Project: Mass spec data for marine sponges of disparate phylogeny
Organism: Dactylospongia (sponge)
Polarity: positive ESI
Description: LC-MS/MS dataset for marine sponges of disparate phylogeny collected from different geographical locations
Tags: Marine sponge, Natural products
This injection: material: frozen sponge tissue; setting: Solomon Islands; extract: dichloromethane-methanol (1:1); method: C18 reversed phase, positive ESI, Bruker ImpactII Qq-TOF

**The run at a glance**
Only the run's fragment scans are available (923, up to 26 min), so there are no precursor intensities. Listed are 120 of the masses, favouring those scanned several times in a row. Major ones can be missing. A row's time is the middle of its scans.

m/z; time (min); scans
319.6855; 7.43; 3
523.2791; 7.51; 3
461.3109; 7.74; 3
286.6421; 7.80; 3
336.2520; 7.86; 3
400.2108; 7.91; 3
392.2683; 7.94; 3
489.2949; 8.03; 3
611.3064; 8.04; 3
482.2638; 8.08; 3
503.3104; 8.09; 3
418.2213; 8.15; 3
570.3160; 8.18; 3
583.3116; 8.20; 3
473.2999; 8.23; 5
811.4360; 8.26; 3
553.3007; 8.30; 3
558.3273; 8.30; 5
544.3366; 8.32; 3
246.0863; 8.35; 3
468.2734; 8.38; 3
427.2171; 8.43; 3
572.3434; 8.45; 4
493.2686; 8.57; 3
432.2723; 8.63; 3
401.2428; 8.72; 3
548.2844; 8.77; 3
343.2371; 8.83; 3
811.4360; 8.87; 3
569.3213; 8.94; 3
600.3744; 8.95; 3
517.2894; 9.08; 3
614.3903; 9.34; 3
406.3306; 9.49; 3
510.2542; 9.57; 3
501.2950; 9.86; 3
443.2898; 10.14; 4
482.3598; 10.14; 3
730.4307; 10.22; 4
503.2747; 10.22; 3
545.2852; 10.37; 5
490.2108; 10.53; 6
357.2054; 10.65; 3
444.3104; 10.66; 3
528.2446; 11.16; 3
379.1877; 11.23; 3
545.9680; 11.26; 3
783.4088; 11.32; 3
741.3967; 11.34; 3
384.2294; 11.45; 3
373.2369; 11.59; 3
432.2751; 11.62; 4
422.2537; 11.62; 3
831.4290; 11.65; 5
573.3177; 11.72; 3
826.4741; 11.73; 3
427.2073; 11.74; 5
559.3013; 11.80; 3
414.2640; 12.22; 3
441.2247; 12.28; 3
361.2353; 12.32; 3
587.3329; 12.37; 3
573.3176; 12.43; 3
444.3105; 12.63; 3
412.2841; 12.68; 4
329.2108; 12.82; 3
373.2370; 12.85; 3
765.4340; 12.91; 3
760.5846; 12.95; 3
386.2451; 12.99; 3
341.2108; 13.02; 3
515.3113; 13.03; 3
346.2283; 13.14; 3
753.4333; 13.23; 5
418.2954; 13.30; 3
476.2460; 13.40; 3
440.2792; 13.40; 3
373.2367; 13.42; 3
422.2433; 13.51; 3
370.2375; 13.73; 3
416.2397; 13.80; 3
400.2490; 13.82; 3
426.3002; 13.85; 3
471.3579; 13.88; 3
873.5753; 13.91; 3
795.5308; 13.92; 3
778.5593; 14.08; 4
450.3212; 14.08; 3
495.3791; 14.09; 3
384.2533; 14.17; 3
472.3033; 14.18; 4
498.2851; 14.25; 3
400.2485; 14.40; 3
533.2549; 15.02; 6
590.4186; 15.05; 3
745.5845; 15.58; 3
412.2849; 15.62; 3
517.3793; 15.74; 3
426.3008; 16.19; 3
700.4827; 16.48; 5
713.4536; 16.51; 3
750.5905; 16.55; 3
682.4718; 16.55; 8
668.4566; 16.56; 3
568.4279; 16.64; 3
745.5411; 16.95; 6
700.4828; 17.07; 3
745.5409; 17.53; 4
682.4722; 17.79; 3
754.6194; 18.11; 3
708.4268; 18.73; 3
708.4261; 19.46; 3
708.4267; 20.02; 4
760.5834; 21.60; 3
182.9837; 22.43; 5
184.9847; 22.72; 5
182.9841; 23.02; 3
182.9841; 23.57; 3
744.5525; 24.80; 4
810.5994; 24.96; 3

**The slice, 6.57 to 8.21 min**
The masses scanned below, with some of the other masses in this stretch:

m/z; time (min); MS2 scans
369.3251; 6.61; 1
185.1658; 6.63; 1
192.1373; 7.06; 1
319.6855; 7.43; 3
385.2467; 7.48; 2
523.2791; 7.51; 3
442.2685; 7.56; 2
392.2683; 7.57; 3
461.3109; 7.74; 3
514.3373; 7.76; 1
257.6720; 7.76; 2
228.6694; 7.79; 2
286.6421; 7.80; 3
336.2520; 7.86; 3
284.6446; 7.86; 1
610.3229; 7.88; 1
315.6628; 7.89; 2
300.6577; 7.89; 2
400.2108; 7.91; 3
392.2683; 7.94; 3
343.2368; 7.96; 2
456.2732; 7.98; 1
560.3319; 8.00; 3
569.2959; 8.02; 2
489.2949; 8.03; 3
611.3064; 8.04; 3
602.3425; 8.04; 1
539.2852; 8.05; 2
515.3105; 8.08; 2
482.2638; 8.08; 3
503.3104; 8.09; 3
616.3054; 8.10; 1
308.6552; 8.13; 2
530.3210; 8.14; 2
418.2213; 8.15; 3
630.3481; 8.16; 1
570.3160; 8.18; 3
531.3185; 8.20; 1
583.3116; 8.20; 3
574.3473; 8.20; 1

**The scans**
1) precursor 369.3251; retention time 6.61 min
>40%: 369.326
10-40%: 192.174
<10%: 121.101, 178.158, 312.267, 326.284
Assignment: Ion C25H41N2+, likely [M+H]+ of C25H40N2; structure open.
Peaks:
m/z 178.158 C12H20N+
m/z 192.174 C13H22N+
m/z 312.267 C22H34N+
m/z 326.284 C23H36N+
m/z 369.326 C25H41N2+ precursor

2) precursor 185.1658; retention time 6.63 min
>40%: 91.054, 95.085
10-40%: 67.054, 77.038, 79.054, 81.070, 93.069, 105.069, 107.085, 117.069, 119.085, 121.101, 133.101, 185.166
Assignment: By mass alone: 95.085 C7H11+, 81.070 C6H9+, 67.054 C5H7+. Tentative formulas, best first: C10H21N2O+, score 0.43. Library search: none.

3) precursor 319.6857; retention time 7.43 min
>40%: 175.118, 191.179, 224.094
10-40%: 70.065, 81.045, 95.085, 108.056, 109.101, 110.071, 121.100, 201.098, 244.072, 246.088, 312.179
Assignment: By mass alone: 81.045 C4H5N2+, 70.065 C4H8N+. No confident formula. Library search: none.

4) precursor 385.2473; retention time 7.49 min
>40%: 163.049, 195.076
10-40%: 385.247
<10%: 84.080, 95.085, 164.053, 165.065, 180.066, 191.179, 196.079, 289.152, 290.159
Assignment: Tentative formulas, best first: C23H33N2O3+, score 0.62. If right, neutral C23H32N2O3, [M+H]+. Assuming C23H33N2O3+: fragment formulas: 289.152 C16H21N2O3+, 195.076 C9H11N2O3+, 163.049 C8H7N2O2+. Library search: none.

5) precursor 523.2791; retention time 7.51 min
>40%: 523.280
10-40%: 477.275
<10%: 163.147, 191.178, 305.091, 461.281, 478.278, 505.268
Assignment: Neutral losses: H2O to 505.268, CH2O2 to 477.275. Tentative formulas, best first: C30H39N2O6+, score 0.87. If right, neutral C30H38N2O6, [M+H]+. Assuming C30H39N2O6+: fragments: 505.268 C30H37N2O5+, 477.275 C29H37N2O4+, 461.281 C29H37N2O3+, 305.091 C18H13N2O3+, 163.147 C12H19+. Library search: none.

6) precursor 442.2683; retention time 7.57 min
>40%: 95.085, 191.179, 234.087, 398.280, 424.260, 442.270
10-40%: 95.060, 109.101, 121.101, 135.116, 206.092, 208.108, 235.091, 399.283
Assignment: Ion C25H36N3O4+, likely [M+H]+ of C25H35N3O4; structure open.
Peaks:
m/z 95.060 C5H7N2+
m/z 95.085 C7H11+
m/z 109.101 C8H13+
m/z 206.092 C10H12N3O2+
m/z 208.108 C10H14N3O2+
m/z 234.087 C11H12N3O3+
m/z 398.280 C24H36N3O2+
m/z 424.260 C25H34N3O3+
m/z 442.270 C25H36N3O4+ precursor

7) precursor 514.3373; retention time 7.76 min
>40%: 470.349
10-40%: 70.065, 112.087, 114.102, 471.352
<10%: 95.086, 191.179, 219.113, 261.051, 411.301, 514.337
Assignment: Neutral losses: CO2 to 470.349. By mass alone: 95.086 C7H11+, 70.065 C4H8N+. No confident formula. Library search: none.

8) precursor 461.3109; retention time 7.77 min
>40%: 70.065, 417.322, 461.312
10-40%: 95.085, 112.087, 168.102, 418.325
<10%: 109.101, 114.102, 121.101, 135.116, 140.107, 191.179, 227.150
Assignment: Neutral losses: CO2 to 417.322. By mass alone: 109.101 C8H13+, 95.085 C7H11+, 70.065 C4H8N+. No confident formula. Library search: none.

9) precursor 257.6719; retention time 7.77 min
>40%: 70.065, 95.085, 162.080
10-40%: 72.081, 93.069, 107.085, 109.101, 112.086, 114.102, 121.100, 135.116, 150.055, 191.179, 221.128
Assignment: No confident formula. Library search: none.

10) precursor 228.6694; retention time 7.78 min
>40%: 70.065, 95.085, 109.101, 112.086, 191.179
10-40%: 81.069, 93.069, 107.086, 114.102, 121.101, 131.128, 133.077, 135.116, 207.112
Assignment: No confident formula. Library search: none.

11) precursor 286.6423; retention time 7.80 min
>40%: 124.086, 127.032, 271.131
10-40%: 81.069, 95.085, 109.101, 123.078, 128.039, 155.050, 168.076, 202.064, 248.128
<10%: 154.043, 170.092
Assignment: No confident formula. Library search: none.

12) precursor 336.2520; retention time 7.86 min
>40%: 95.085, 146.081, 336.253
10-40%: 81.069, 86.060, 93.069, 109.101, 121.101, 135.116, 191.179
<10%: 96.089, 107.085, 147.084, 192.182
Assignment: Ion C20H34NO3+, likely [M+H]+ of C20H33NO3; structure open.
Peaks:
m/z 81.069 C6H9+
m/z 86.060 C4H8NO+
m/z 93.069 C7H9+
m/z 95.085 C7H11+
m/z 107.085 C8H11+
m/z 109.101 C8H13+
m/z 146.081 C6H12NO3+
m/z 336.253 C20H34NO3+ precursor

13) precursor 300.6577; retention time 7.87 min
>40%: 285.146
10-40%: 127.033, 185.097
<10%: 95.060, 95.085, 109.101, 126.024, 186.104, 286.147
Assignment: By mass alone: 95.085 C7H11+. No confident formula. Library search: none.

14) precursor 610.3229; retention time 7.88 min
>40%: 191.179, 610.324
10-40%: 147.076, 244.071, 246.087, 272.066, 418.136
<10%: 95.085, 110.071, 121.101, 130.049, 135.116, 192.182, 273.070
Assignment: By mass alone: 95.085 C7H11+. No confident formula. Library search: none.

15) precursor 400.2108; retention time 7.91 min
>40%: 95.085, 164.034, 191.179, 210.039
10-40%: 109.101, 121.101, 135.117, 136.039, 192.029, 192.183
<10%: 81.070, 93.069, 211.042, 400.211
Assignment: Ion formula probably C23H30NO5+.
Peaks:
m/z 81.070 C6H9+
m/z 93.069 C7H9+
m/z 95.085 C7H11+
m/z 109.101 C8H13+
m/z 136.039 C7H6NO2+
m/z 164.034 C8H6NO3+
m/z 192.029 C9H6NO4+
m/z 210.039 C9H8NO5+
m/z 400.211 C23H30NO5+ precursor

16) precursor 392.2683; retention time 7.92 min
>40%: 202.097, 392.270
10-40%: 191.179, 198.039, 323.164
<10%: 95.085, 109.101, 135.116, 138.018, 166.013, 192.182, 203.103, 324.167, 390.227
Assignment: Ion formula probably C25H34N3O+.
Peaks:
m/z 95.085 C7H11+
m/z 109.101 C8H13+
m/z 202.097 C11H12N3O+
m/z 392.270 C25H34N3O+ precursor

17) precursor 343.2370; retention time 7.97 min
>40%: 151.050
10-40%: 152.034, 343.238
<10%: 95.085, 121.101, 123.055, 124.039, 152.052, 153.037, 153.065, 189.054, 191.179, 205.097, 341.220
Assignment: Ion C21H31N2O2+, likely [M+H]+ of C21H30N2O2; structure open.
Peaks:
m/z 124.039 C6H6NO2+
m/z 151.050 C7H7N2O2+
m/z 343.238 C21H31N2O2+ precursor
Structure candidates for C21H30N2O2 [M+H]+, most likely first:
29% C=C1CCCC2C1(C)CCC(C)C2(C)CC1=C(N)C(=O)C=C(N)C1=O
71% none of these

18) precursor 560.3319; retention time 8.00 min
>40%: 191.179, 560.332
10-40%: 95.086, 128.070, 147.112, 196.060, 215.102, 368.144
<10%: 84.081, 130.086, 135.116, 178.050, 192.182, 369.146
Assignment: Ion formula probably C30H46N3O7+.
Peaks:
m/z 84.081 C5H10N+
m/z 95.086 C7H11+
m/z 128.070 C6H10NO2+
m/z 130.086 C6H12NO2+
m/z 147.112 C6H15N2O2+
m/z 178.050 C9H8NO3+
m/z 196.060 C9H10NO4+
m/z 215.102 C9H15N2O4+
m/z 368.144 C16H22N3O7+
m/z 560.332 C30H46N3O7+ precursor

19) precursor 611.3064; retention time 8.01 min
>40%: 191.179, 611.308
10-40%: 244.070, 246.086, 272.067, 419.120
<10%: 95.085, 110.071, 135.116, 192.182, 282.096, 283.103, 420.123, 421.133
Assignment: By mass alone: 95.085 C7H11+. No confident formula. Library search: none.

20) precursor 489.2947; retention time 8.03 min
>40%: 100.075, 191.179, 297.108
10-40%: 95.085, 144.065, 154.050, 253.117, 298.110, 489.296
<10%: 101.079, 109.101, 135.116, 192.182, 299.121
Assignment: By mass alone: 144.065 C6H10NO3+, 109.101 C8H13+. No confident formula. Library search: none.

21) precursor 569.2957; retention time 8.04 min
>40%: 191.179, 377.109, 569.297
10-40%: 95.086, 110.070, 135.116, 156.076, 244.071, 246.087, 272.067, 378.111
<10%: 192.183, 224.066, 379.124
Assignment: By mass alone: 95.086 C7H11+. No confident formula. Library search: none.

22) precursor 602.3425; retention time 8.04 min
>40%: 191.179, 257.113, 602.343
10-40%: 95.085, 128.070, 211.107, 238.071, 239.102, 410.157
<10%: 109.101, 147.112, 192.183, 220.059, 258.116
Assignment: By mass alone: 147.112 C6H15N2O2+, 109.101 C8H13+, 95.085 C7H11+. No confident formula. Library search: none.

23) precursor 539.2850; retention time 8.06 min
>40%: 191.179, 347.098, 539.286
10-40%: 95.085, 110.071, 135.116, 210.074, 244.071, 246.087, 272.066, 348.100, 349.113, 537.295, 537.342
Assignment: By mass alone: 95.085 C7H11+. No confident formula. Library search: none.

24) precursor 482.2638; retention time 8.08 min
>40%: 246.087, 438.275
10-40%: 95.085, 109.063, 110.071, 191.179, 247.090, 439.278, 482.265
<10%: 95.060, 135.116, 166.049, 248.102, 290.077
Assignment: Ion formula probably C27H36N3O5+.
Peaks:
m/z 95.060 C5H7N2+
m/z 95.085 C7H11+
m/z 110.071 C5H8N3+
m/z 166.049 C8H8NO3+
m/z 246.087 C12H12N3O3+
m/z 248.102 C12H14N3O3+
m/z 290.077 C13H12N3O5+
m/z 438.275 C26H36N3O3+
m/z 482.265 C27H36N3O5+ precursor

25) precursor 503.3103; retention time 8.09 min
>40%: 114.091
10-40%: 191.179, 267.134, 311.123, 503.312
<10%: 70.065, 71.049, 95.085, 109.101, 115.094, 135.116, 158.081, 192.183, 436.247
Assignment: Ion formula probably C28H43N2O6+.
Peaks:
m/z 71.049 C4H7O+
m/z 95.085 C7H11+
m/z 109.101 C8H13+
m/z 114.091 C6H12NO+
m/z 158.081 C7H12NO3+
m/z 267.134 C13H19N2O4+
m/z 311.123 C14H19N2O6+
m/z 503.312 C28H43N2O6+ precursor

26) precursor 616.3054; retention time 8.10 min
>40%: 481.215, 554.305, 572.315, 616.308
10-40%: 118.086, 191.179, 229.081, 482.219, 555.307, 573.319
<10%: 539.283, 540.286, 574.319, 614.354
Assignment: Neutral losses: CO2 to 572.315. By mass alone: 118.086 C5H12NO2+. No confident formula. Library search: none.

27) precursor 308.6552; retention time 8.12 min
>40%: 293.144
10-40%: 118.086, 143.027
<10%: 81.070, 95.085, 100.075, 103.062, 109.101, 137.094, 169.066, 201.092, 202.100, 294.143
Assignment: No confident formula. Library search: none.

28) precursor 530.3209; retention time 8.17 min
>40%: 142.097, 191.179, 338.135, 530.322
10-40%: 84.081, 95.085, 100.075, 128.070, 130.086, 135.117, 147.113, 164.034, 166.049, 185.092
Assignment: By mass alone: 95.085 C7H11+, 84.081 C5H10N+. Tentative formulas, best first: C29H44N3O6+, score 0.16. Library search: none.

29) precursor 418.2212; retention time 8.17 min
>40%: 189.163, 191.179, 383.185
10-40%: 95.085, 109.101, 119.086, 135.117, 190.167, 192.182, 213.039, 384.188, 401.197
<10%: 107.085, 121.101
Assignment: Ion formula probably C23H32NO6+.
Peaks:
m/z 95.085 C7H11+
m/z 107.085 C8H11+
m/z 109.101 C8H13+
m/z 119.086 C9H11+
m/z 189.163 C14H21+
m/z 213.039 C9H9O6+
m/z 383.185 C23H27O5+
m/z 401.197 C23H29O6+

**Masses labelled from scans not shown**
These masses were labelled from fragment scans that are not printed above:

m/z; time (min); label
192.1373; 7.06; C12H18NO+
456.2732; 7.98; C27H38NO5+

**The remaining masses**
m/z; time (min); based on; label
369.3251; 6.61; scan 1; probably C25H40N2 [M+H]+
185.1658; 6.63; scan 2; no label
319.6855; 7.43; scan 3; no label
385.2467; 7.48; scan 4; no label
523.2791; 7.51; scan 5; no label
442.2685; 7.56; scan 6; probably C25H35N3O4 [M+H]+
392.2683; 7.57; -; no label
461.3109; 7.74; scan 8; no label
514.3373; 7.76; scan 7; no label
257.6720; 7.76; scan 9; no label
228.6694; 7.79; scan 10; no label
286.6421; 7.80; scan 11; no label
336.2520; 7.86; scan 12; probably C20H33NO3 [M+H]+
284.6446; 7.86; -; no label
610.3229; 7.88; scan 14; no label
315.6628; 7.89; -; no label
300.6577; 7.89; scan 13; no label
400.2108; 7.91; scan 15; tentatively C23H30NO5+
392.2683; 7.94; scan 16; tentatively C25H34N3O+
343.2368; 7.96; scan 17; probably C21H30N2O2 [M+H]+
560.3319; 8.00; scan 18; tentatively C30H46N3O7+
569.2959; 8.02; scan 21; no label
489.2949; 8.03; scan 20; no label
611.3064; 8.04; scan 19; no label
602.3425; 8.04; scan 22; no label
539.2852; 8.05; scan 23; no label
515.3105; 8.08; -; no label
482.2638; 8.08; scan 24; tentatively C27H36N3O5+
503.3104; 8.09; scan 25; tentatively C28H43N2O6+
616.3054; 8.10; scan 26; no label
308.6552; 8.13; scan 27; no label
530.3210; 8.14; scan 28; no label
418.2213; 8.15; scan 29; tentatively C23H32NO6+
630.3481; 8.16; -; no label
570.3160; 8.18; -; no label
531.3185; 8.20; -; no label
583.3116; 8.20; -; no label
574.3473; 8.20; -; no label